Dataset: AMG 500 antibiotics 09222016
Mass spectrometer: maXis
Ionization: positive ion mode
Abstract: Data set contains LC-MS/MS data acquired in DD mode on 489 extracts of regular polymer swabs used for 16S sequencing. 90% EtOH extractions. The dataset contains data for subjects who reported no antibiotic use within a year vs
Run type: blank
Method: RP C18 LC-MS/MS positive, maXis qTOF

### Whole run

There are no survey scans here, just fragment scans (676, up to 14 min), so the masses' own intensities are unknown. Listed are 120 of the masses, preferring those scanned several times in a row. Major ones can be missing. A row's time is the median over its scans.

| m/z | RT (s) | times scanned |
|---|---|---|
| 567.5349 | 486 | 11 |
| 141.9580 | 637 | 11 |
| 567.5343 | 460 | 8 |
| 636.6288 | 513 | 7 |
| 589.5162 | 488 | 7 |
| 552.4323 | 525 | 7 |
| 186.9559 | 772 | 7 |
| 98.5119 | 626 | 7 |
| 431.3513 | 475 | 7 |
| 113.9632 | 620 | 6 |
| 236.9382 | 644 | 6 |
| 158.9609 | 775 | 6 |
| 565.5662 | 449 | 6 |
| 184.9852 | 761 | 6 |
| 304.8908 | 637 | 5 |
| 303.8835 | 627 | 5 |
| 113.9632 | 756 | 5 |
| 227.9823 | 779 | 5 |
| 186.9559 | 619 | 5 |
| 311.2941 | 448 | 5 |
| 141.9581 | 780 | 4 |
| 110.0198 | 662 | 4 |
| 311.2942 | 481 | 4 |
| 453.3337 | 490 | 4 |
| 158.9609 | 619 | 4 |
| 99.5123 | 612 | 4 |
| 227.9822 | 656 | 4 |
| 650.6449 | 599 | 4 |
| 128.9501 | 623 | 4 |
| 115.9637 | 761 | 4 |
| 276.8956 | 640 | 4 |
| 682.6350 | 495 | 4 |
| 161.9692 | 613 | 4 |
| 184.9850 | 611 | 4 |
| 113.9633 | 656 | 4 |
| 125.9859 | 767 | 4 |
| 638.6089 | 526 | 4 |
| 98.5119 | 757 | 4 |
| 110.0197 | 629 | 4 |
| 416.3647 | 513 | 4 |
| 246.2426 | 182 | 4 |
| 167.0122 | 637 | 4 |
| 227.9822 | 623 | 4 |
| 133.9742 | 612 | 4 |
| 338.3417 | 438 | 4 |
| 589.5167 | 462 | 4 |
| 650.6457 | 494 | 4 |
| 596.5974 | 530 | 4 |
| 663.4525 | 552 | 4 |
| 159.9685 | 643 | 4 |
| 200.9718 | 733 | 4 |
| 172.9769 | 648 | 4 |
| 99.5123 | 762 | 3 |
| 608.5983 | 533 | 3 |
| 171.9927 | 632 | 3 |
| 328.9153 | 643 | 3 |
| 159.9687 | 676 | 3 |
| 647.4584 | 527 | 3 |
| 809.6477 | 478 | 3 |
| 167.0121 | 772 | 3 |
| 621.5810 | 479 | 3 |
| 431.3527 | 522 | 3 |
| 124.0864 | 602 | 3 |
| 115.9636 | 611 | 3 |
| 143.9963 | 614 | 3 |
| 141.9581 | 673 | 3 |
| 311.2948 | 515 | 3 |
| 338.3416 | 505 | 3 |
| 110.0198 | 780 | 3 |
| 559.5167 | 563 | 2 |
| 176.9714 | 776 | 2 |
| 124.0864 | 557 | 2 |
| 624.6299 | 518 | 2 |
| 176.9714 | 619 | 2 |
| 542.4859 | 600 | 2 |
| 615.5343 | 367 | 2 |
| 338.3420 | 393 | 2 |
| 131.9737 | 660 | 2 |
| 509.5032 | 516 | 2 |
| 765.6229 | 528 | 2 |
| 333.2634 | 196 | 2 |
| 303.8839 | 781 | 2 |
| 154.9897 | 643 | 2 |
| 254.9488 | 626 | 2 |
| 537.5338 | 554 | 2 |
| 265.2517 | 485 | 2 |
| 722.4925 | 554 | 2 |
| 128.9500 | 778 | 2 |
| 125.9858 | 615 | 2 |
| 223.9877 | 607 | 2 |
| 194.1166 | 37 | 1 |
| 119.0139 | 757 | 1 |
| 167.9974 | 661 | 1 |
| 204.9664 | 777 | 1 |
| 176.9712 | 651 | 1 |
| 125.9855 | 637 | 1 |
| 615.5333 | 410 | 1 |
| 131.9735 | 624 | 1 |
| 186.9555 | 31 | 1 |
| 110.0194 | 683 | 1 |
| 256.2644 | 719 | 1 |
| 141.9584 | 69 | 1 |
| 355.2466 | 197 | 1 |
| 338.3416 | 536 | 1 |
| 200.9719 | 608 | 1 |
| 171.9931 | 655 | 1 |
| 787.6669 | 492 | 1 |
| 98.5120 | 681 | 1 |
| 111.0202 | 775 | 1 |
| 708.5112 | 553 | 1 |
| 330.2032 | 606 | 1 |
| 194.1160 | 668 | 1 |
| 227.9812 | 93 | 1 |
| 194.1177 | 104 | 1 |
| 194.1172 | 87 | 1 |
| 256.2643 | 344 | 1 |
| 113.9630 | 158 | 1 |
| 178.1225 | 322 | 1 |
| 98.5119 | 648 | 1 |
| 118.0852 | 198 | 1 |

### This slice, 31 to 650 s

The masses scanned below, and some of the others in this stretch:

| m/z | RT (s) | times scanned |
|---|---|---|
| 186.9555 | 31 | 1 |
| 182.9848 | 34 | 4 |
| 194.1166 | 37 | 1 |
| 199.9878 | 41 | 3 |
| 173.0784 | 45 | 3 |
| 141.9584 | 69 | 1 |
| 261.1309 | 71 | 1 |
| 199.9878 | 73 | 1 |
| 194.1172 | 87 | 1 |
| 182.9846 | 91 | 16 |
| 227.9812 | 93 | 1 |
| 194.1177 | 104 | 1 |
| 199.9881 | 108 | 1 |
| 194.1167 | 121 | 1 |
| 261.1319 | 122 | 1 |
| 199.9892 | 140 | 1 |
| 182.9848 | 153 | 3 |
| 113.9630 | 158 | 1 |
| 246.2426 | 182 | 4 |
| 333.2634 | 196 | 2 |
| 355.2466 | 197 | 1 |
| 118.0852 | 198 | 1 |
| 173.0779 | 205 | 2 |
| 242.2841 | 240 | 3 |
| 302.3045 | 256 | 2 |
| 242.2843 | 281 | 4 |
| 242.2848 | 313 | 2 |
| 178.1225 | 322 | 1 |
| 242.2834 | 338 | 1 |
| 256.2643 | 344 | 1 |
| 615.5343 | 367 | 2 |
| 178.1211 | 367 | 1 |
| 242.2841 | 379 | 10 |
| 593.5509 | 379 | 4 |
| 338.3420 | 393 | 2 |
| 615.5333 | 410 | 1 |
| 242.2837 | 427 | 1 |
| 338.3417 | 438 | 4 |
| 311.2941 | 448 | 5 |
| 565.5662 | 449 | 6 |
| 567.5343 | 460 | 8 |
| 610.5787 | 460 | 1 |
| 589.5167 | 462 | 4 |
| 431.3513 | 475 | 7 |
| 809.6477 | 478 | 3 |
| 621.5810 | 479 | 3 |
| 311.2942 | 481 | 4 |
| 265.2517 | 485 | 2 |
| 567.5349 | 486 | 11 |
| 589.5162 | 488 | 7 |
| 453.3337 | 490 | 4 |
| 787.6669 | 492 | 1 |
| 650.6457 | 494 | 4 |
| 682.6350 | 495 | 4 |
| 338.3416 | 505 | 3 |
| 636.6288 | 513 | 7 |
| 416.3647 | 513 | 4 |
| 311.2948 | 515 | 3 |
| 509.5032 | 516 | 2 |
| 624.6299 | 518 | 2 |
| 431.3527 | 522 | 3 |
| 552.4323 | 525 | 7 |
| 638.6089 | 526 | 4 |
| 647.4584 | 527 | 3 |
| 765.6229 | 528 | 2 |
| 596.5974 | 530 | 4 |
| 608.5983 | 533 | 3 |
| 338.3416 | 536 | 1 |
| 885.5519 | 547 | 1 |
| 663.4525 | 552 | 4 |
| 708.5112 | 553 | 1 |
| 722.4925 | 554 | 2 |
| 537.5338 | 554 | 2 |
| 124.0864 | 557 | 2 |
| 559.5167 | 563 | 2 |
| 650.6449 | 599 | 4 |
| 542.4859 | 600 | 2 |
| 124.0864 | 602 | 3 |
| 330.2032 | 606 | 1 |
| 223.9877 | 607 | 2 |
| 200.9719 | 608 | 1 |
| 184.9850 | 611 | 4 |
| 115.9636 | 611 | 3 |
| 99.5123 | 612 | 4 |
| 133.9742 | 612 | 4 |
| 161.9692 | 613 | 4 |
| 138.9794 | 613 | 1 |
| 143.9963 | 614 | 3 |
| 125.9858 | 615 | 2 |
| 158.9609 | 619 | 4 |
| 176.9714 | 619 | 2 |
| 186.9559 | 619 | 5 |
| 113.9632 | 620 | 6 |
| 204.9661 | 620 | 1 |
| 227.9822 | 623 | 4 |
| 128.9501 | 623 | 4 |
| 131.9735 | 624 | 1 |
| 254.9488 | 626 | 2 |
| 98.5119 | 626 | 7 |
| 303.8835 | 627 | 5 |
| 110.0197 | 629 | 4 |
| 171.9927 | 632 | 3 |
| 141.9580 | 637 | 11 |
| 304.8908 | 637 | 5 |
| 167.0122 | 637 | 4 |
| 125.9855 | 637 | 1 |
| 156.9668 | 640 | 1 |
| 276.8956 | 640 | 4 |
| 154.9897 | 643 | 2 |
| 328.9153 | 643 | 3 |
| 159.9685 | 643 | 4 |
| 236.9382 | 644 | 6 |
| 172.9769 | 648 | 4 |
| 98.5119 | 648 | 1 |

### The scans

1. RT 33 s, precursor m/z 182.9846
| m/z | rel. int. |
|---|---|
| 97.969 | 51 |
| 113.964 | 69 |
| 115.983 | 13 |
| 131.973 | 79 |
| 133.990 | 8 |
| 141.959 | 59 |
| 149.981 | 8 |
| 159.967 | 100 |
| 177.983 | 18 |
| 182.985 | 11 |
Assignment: Likely inorganic or metal-containing ion. Estimated probability 0.80.

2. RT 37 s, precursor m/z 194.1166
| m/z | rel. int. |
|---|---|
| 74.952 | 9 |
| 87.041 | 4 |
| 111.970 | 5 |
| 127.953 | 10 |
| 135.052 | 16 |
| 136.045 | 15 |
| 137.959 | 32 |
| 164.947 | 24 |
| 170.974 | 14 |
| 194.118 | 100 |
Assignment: Best ion formula, uncertain: C11H16NO2+. A better scan would help confirm this.

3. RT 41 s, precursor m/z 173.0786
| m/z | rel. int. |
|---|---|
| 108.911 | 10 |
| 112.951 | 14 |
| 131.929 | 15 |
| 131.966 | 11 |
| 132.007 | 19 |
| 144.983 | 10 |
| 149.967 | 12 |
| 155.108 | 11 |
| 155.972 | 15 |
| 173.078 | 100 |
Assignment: Best ion formula, uncertain: C6H14NaO4+. Another ion of the same compound would help confirm this. Some main peaks are unassigned, so the spectrum may be mixed.

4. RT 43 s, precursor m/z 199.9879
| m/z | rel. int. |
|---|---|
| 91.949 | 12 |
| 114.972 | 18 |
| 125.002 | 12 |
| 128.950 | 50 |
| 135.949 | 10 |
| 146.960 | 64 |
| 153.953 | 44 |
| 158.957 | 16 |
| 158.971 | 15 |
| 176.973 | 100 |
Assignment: Likely inorganic or metal-containing ion. Estimated probability 0.80.

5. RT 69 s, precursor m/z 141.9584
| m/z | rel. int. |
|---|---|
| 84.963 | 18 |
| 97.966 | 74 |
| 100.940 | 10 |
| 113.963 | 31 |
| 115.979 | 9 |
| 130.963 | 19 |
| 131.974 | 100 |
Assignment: Likely inorganic or metal-containing ion. Estimated probability 0.80.

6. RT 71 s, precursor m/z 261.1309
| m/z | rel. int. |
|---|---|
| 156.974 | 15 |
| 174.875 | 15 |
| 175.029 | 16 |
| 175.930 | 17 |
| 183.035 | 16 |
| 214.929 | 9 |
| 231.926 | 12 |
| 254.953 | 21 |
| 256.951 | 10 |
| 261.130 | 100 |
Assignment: Best ion formula, uncertain: C10H22NaO6+. Another ion of the same compound would help confirm this.

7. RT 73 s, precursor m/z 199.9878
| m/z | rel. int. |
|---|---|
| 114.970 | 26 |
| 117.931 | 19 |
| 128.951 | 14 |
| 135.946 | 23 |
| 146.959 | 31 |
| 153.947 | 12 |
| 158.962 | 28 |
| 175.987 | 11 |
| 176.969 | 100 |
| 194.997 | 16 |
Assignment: Likely inorganic or metal-containing ion. Estimated probability 0.80.

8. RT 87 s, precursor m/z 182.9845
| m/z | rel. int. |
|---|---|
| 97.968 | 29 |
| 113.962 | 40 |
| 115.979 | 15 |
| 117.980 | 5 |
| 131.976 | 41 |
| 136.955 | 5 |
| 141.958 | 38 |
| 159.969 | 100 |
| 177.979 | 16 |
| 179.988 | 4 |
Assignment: Likely inorganic or metal-containing ion. Estimated probability 0.80.

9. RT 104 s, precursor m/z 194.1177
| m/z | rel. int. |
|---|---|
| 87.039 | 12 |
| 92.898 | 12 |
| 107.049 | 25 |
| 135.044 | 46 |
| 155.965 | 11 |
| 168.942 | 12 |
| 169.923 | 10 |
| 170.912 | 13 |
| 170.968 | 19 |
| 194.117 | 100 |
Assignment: C11H16NO2+; most likely C11H15NO2 as [M+H]+. No structure assigned.

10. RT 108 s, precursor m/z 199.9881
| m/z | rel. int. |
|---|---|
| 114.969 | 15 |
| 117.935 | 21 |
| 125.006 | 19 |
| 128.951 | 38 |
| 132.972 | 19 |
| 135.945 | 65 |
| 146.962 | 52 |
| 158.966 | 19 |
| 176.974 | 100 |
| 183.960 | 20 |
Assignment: Likely inorganic or metal-containing ion. A better scan would help confirm this. Estimated probability 0.78.

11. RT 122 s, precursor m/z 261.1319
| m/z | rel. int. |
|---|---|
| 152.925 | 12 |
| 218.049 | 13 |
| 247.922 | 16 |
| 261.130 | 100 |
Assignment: Best ion formula, uncertain: C10H22NaO6+. Another ion of the same compound would help confirm this.

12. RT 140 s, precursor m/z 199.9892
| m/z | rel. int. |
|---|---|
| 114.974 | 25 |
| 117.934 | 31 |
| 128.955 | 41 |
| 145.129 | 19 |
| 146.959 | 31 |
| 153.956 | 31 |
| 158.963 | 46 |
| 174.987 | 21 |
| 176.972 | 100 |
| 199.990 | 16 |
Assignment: Likely inorganic or metal-containing ion. Estimated probability 0.80.

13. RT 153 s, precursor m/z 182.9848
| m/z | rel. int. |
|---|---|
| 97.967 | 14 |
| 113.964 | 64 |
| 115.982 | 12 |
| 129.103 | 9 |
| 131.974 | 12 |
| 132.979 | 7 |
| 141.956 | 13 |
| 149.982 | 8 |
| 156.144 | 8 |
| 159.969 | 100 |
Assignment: Likely inorganic or metal-containing ion. Estimated probability 0.80.

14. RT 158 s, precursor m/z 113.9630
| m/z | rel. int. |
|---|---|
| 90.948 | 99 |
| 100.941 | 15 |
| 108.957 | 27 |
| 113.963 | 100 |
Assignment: Likely inorganic or metal-containing ion. Estimated probability 0.80.

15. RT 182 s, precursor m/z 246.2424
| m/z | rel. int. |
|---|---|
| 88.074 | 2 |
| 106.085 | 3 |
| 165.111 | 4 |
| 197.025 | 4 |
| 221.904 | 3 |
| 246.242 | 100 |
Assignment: Ion formula C14H32NO2+; adduct and structure open.

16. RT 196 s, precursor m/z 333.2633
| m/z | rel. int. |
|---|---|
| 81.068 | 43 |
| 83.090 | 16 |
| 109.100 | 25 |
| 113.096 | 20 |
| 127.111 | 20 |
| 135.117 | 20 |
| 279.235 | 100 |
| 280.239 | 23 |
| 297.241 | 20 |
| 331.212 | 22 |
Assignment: Neutral losses: 2 H2O to 297.241.

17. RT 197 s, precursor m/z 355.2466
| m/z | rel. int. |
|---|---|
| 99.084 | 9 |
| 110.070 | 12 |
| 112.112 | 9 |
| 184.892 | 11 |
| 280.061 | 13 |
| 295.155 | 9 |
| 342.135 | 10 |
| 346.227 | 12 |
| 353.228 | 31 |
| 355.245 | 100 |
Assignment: Ion formula C18H36NaO5+; adduct and structure open. Another ion of the same compound would help confirm this.

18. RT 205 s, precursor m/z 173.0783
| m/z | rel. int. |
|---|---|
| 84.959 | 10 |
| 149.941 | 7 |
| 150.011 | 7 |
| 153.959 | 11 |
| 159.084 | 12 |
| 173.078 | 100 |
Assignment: Best ion formula, uncertain: C6H14NaO4+. Another ion of the same compound would help confirm this.

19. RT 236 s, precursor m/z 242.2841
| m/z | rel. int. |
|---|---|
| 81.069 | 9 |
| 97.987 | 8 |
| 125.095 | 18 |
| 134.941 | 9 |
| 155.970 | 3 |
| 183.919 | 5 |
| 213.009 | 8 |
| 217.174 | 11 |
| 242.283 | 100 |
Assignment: Best ion formula, uncertain: C16H36N+.

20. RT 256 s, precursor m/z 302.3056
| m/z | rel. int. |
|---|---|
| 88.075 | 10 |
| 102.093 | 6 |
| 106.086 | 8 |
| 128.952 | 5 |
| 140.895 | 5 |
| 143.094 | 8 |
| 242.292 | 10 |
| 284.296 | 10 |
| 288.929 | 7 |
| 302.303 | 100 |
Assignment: Ion formula C18H40NO2+; adduct and structure open.

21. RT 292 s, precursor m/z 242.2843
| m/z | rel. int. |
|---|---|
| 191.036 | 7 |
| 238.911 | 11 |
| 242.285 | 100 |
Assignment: Best ion formula, uncertain: C16H36N+. A better scan would help confirm this.

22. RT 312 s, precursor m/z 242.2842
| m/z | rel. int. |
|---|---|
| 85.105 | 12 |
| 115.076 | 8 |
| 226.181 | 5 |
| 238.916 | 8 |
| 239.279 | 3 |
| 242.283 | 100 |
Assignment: Ion formula C16H36N+; adduct and structure open.

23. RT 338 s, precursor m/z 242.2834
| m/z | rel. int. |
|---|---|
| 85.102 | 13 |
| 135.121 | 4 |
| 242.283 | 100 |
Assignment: Ion formula C16H36N+; adduct and structure open. A better scan would help confirm this. Estimated probability 0.97.
Fragment ions: m/z 242.283 C16H36N+ (precursor); m/z 85.102 C6H13+

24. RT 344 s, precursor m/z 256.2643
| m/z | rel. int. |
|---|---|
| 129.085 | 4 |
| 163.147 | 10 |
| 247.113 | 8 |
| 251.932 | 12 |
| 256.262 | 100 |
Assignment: Best ion formula, uncertain: C16H34NO+. A better scan would help confirm this.

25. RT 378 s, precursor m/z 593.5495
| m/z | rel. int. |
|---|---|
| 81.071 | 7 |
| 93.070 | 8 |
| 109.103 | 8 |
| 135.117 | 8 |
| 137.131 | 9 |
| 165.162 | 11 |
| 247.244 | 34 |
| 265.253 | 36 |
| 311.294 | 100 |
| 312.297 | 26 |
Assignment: No annotation.

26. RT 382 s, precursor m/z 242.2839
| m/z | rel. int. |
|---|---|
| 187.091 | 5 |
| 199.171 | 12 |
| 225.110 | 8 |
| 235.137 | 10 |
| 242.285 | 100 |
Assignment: Ion formula C16H36N+; adduct and structure open.

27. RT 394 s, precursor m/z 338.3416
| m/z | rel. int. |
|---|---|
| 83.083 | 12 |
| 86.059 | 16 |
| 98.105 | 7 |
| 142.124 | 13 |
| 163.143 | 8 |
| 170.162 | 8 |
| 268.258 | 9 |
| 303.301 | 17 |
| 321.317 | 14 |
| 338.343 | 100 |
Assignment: Ion formula C22H44NO+; adduct and structure open.

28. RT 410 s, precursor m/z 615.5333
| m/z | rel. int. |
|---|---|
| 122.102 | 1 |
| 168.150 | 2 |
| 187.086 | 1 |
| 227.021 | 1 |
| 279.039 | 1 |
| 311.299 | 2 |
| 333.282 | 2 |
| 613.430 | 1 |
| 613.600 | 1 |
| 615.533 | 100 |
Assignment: Ion formula C38H72NaO4+; adduct and structure open. Another ion of the same compound would help confirm this.

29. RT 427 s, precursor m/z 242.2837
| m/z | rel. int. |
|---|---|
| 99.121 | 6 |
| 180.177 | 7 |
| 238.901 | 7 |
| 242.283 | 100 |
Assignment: Ion formula C16H36N+; adduct and structure open.

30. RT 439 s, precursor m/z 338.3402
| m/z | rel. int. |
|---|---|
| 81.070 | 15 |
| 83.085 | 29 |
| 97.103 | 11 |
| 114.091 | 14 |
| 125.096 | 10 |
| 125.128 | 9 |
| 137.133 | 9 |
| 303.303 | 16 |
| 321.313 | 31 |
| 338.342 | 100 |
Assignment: Tentatively the lipid FA 22:1 amide (C22H43NO, [M+H]+). Estimated probability 0.55.
Fragment ions: m/z 338.342 C22H44NO+ (precursor); m/z 321.313 C22H41O+ loss of NH3; m/z 303.303 C22H39+ loss of H2O + NH3; m/z 137.133 C10H17+; m/z 125.096 C8H13O+; m/z 114.091 C6H12NO+; m/z 83.085 C6H11+; m/z 81.070 C6H9+

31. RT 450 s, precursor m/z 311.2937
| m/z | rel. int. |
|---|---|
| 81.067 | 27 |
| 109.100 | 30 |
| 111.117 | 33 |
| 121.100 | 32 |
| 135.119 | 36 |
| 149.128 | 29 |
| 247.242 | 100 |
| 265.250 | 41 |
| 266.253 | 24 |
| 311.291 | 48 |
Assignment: Ion formula C20H39O2+; adduct and structure open. A better scan would help confirm this.

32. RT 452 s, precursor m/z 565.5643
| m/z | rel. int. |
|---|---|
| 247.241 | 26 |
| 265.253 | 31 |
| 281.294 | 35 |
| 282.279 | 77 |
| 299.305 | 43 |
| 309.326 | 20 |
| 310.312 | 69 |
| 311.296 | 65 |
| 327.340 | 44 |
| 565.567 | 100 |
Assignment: C36H73N2O2+; most likely C36H72N2O2 as [M+H]+. No structure assigned. Estimated probability 0.75.
Possible structures for C36H72N2O2 [M+H]+ (probability): N-[2-(hexadecanoylamino)ethyl]octadecanamide, CCCCCCCCCCCCCCCCCC(=O)NCCNC(=O)CCCCCCCCCCCCCCC (0.38); N-[4-(hexadecanoylamino)butyl]hexadecanamide, CCCCCCCCCCCCCCCC(=O)NCCCCNC(=O)CCCCCCCCCCCCCCC (0.05); other (0.57)
Fragment ions: m/z 565.567 C36H73N2O2+ (precursor); m/z 311.296 C20H39O2+; m/z 310.312 C20H40NO+; m/z 309.326 C20H41N2+; m/z 299.305 C18H39N2O+; m/z 282.279 C18H36NO+; m/z 281.294 C18H37N2+; m/z 265.253 C18H33O+; m/z 247.241 C18H31+

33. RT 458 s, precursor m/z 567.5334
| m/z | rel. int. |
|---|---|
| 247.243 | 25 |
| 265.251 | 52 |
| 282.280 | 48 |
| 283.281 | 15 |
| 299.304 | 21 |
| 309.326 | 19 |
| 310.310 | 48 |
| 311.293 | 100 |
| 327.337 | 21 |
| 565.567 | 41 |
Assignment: Ion formula C36H71O4+; adduct and structure open. Some main peaks are unassigned, so the spectrum may be mixed.

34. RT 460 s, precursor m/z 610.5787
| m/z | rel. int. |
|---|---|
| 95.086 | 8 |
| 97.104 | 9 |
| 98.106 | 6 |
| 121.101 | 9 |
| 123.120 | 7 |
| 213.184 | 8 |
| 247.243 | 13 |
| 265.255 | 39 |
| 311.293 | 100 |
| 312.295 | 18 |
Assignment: C38H76NO4+; most likely C38H72O4 as [M+NH4]+. No structure assigned. Estimated probability 0.75.
Fragment ions: m/z 311.293 C20H39O2+; m/z 247.243 C18H31+; m/z 213.184 C13H25O2+; m/z 121.101 C9H13+; m/z 95.086 C7H11+

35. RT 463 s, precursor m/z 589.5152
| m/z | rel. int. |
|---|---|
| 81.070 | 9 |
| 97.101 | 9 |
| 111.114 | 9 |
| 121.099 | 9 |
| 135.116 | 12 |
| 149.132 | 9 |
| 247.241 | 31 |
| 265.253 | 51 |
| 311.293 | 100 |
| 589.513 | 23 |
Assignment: C36H70NaO4+; most likely C36H70O4 as [M+Na]+. No structure assigned. Estimated probability 0.76.
Fragment ions: m/z 589.513 C36H70NaO4+ (precursor); m/z 311.293 C20H39O2+; m/z 265.253 C18H33O+; m/z 149.132 C11H17+; m/z 135.116 C10H15+; m/z 97.101 C7H13+; m/z 81.070 C6H9+

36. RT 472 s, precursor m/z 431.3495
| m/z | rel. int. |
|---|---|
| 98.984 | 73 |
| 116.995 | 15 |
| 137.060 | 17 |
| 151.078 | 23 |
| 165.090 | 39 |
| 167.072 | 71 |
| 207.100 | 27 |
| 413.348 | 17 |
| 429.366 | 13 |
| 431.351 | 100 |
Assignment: Best ion formula, uncertain: C28H47O3+. A better scan would help confirm this. Some main peaks are unassigned, so the spectrum may be mixed.

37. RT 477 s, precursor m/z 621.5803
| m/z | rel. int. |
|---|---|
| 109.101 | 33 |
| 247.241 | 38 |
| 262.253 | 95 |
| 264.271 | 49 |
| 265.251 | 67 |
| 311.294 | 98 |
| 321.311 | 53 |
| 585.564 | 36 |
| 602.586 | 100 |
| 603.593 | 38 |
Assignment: Best ion formula, uncertain: C40H77O4+.

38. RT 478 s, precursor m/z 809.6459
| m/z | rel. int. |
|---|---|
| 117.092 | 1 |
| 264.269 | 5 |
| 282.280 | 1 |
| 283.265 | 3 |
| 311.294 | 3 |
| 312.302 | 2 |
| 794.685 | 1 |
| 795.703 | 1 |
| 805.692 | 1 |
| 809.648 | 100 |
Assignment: Best ion formula, uncertain: C46H90NaO9+. Another ion of the same compound would help confirm this.

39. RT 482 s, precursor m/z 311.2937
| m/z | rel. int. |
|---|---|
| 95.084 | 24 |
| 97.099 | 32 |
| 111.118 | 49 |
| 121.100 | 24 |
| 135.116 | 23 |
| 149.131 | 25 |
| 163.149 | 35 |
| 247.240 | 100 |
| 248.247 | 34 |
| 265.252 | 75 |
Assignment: Ion formula C20H39O2+; adduct and structure open. A better scan would help confirm this.

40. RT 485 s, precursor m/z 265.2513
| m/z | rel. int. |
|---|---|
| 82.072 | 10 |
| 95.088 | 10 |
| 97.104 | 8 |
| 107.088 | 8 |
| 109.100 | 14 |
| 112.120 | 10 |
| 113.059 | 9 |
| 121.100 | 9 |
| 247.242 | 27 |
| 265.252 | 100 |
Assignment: Ion formula C18H33O+; adduct and structure open. May be an in-source fragment.

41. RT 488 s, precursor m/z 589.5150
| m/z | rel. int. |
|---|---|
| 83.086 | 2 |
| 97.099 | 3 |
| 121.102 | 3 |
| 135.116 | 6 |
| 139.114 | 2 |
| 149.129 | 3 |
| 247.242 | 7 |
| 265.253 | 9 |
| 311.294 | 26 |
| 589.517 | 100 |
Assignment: C36H70NaO4+; most likely C36H70O4 as [M+Na]+. No structure assigned. Estimated probability 0.74. Class: Fatty Acyls.
Fragment ions: m/z 589.517 C36H70NaO4+ (precursor); m/z 311.294 C20H39O2+; m/z 265.253 C18H33O+; m/z 247.242 C18H31+; m/z 135.116 C10H15+; m/z 83.086 C6H11+

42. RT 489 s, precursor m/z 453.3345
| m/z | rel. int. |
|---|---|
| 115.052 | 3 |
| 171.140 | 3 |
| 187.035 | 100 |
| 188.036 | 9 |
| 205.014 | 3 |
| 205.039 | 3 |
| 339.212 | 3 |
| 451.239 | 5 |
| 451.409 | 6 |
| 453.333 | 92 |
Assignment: Best ion formula, uncertain: C30H45O3+. A better scan would help confirm this. Some main peaks are unassigned, so the spectrum may be mixed.

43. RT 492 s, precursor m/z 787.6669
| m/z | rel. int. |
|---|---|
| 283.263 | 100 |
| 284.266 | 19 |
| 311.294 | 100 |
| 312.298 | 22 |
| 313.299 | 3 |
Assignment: Tentatively CCCCCCCCCCCCCCCCCC(=O)OCCOCCOCCOCCOCCOCCOC(=O)CCCCCCCCCCCCCCC or a related isomer (C46H90O9, [M+H]+). Estimated probability 0.65.
Fragment ions: m/z 311.294 C20H39O2+; m/z 283.263 C18H35O2+

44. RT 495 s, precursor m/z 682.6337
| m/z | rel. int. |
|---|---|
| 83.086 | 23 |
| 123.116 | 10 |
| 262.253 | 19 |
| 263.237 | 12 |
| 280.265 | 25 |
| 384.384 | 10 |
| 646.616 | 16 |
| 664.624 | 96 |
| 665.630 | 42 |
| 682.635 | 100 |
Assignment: Tentatively the lipid Cer 42:1;O4 (C42H83NO5, [M+H]+). Estimated probability 0.50.
Fragment ions: m/z 682.635 C42H84NO5+ (precursor); m/z 664.624 C42H82NO4+ loss of H2O; m/z 646.616 C42H80NO3+ loss of 2 H2O; m/z 384.384 C24H50NO2+; m/z 263.237 C18H31O+; m/z 262.253 C18H32N+; m/z 123.116 C9H15+; m/z 83.086 C6H11+

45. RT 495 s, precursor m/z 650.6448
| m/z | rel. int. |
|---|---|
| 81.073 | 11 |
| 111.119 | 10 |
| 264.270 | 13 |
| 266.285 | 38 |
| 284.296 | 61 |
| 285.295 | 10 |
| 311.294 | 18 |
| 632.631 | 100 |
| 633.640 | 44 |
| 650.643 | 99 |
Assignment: C42H84NO3+; most likely C42H83NO3 as [M+H]+. No structure assigned. Estimated probability 0.94.
Fragment ions: m/z 650.643 C42H84NO3+ (precursor); m/z 632.631 C42H82NO2+ loss of H2O; m/z 311.294 C20H39O2+; m/z 284.296 C18H38NO+; m/z 266.285 C18H36N+; m/z 264.270 C18H34N+

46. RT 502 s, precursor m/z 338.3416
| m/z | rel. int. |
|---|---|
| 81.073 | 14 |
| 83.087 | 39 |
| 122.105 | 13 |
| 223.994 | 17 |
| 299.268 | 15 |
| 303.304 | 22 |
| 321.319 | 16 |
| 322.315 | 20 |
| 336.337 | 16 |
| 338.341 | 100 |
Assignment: Ion formula C22H44NO+; adduct and structure open.

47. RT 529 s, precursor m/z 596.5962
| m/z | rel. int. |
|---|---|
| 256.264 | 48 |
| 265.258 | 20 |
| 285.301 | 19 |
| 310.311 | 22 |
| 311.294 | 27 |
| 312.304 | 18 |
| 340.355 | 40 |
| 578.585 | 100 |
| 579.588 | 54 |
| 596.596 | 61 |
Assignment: C38H78NO3+; most likely C38H77NO3 as [M+H]+. No structure assigned. Estimated probability 0.75.
Fragment ions: m/z 596.596 C38H78NO3+ (precursor); m/z 578.585 C38H76NO2+ loss of H2O; m/z 340.355 C22H46NO+; m/z 311.294 C20H39O2+; m/z 310.311 C20H40NO+; m/z 256.264 C16H34NO+

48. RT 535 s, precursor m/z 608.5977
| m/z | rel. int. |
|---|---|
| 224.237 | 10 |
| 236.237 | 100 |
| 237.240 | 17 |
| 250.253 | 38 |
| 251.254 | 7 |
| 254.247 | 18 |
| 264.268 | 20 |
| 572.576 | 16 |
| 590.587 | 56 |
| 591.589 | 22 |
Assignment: Tentatively the lipid Cer 39:1;O2 (C39H77NO3, [M+H]+). Estimated probability 0.65.
Fragment ions: m/z 590.587 C39H76NO2+ loss of H2O; m/z 572.576 C39H74NO+ loss of 2 H2O; m/z 264.268 C18H34N+; m/z 254.247 C16H32NO+; m/z 250.253 C17H32N+; m/z 236.237 C16H30N+; m/z 224.237 C15H30N+

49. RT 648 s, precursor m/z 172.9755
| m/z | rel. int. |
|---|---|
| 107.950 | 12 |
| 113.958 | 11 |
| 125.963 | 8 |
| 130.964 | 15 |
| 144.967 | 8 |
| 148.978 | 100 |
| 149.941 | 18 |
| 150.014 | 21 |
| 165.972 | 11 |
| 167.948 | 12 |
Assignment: Likely inorganic or metal-containing ion. A better scan would help confirm this. Estimated probability 0.78.

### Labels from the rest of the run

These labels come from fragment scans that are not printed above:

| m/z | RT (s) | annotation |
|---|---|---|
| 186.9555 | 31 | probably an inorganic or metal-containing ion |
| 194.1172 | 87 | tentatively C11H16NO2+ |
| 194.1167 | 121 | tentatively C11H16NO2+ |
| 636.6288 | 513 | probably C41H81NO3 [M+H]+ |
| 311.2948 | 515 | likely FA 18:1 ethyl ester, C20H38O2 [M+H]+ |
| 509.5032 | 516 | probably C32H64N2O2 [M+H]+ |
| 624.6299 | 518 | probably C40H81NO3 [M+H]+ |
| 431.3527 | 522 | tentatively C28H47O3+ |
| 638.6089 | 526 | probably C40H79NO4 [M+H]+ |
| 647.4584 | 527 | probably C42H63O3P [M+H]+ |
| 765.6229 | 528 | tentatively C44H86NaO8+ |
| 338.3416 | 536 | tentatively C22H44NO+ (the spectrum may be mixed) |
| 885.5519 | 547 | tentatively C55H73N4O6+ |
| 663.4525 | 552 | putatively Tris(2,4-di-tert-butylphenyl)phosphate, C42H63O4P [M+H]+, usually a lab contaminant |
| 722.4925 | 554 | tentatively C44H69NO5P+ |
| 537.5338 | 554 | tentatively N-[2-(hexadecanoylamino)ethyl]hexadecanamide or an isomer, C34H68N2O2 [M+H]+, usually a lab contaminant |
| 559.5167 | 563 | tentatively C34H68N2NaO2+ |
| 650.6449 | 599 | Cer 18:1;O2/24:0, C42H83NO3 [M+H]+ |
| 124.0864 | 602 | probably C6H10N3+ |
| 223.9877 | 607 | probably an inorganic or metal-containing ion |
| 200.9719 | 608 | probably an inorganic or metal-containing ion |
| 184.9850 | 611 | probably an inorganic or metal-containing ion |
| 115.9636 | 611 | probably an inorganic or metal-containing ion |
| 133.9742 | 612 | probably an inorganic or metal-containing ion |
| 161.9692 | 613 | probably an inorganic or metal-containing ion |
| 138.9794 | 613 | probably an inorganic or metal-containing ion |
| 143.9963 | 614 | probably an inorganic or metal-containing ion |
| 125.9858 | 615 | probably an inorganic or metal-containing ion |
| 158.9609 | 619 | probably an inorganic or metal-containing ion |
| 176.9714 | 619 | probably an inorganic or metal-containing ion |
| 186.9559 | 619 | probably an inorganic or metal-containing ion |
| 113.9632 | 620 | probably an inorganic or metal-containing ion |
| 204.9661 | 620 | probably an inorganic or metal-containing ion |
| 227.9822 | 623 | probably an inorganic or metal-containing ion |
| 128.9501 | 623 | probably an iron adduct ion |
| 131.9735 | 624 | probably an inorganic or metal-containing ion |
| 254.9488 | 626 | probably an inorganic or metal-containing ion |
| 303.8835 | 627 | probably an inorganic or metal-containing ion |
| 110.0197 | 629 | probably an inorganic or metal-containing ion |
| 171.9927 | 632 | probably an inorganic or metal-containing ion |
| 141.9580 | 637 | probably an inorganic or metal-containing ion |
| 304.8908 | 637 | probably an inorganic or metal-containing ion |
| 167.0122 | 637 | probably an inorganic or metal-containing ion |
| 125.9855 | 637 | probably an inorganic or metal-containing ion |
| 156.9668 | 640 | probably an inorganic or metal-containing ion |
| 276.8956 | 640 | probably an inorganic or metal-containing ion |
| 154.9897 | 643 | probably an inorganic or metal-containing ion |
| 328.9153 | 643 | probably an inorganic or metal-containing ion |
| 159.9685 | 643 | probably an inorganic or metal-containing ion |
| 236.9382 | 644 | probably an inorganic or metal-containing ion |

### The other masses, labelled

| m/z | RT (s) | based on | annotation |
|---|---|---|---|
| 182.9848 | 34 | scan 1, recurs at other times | probably an inorganic or metal-containing ion (perhaps background, or a peak's tail) |
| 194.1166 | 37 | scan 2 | tentatively C11H16NO2+ |
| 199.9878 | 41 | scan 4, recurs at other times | probably an inorganic or metal-containing ion (perhaps background, or a peak's tail) |
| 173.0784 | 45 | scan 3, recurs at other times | tentatively C6H14NaO4+ (the spectrum may be mixed) (perhaps background, or a peak's tail) |
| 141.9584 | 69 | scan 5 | probably an inorganic or metal-containing ion |
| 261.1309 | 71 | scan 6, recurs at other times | tentatively C10H22NaO6+ (perhaps background, or a peak's tail) |
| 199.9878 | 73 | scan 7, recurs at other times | probably an inorganic or metal-containing ion (perhaps background, or a peak's tail) |
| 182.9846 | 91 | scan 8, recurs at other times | probably an inorganic or metal-containing ion (perhaps background, or a peak's tail) |
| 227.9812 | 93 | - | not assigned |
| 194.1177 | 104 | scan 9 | probably C11H15NO2 [M+H]+ |
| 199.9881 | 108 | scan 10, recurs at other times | probably an inorganic or metal-containing ion (perhaps background, or a peak's tail) |
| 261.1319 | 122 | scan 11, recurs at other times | tentatively C10H22NaO6+ (perhaps background, or a peak's tail) |
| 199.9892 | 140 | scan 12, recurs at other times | probably an inorganic or metal-containing ion (perhaps background, or a peak's tail) |
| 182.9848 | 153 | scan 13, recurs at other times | probably an inorganic or metal-containing ion (perhaps background, or a peak's tail) |
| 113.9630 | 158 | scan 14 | probably an inorganic or metal-containing ion |
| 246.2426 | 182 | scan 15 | probably C14H32NO2+ |
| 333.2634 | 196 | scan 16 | not assigned |
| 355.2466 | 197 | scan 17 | probably C18H36NaO5+ |
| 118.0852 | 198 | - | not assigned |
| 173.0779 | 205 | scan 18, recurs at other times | tentatively C6H14NaO4+ (perhaps background, or a peak's tail) |
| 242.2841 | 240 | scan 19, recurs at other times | tentatively C16H36N+ (perhaps background, or a peak's tail) |
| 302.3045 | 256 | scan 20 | probably C18H40NO2+ |
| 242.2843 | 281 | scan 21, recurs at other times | tentatively C16H36N+ (perhaps background, or a peak's tail) |
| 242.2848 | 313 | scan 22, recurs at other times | probably C16H36N+ (perhaps background, or a peak's tail) |
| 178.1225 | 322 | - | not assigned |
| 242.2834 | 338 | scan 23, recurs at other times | probably C16H36N+ (perhaps background, or a peak's tail) |
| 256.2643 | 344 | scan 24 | tentatively C16H34NO+ |
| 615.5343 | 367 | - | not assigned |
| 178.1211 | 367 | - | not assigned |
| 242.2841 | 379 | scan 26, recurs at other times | probably C16H36N+ (perhaps background, or a peak's tail) |
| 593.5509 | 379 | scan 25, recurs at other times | not assigned (perhaps background, or a peak's tail) |
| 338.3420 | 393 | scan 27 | probably C22H44NO+ |
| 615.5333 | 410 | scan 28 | probably C38H72NaO4+ |
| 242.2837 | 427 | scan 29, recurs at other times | probably C16H36N+ (perhaps background, or a peak's tail) |
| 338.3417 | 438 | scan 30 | tentatively FA 22:1 amide, C22H43NO [M+H]+, usually a lab contaminant |
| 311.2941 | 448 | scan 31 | probably C20H39O2+ |
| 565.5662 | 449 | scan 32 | probably C36H72N2O2 [M+H]+ |
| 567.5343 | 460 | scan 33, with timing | probably [M+H]+ of the molecule that gives 589.5167 (C36H70O4) |
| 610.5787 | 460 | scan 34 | probably C38H72O4 [M+NH4]+ |
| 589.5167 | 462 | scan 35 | probably C36H70O4 [M+Na]+ |
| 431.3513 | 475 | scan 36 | tentatively C28H47O3+ (the spectrum may be mixed) |
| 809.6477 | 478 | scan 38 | tentatively C46H90NaO9+ |
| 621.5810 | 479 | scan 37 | tentatively C40H77O4+ |
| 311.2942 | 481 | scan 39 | probably C20H39O2+ |
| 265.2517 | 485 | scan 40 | probably C18H33O+ |
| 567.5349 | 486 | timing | probably [M+H]+ of the molecule that gives 589.5162 (C36H70O4) |
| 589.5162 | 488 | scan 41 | probably C36H70O4 [M+Na]+ |
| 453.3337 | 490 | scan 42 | tentatively C30H45O3+ (the spectrum may be mixed) |
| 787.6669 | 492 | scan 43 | tentatively CCCCCCCCCCCCCCCCCC(=O)OCCOCCOCCOCCOCCOCCOC(=O)CCCCCCCCCCCCCCC or an isomer, C46H90O9 [M+H]+, usually a lab contaminant |
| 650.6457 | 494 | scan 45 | probably C42H83NO3 [M+H]+ |
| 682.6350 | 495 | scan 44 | tentatively Cer 42:1;O4, C42H83NO5 [M+H]+ |
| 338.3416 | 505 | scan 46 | probably C22H44NO+ |
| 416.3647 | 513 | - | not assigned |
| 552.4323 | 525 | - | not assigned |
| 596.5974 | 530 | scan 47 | probably C38H77NO3 [M+H]+ |
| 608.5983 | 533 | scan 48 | tentatively Cer 39:1;O2, C39H77NO3 [M+H]+ |
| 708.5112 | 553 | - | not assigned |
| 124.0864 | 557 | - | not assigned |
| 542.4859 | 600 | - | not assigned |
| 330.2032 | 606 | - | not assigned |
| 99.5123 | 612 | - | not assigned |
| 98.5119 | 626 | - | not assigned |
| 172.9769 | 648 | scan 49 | probably an inorganic or metal-containing ion |
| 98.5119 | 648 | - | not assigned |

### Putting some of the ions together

- At 462 s, 2 masses probably come from one molecule, C36H70O4: 589.5167 [M+Na]+ and 567.5343 [M+H]+.
- At 488 s, 2 masses probably come from one molecule, C36H70O4: 589.5162 [M+Na]+ and 567.5349 [M+H]+.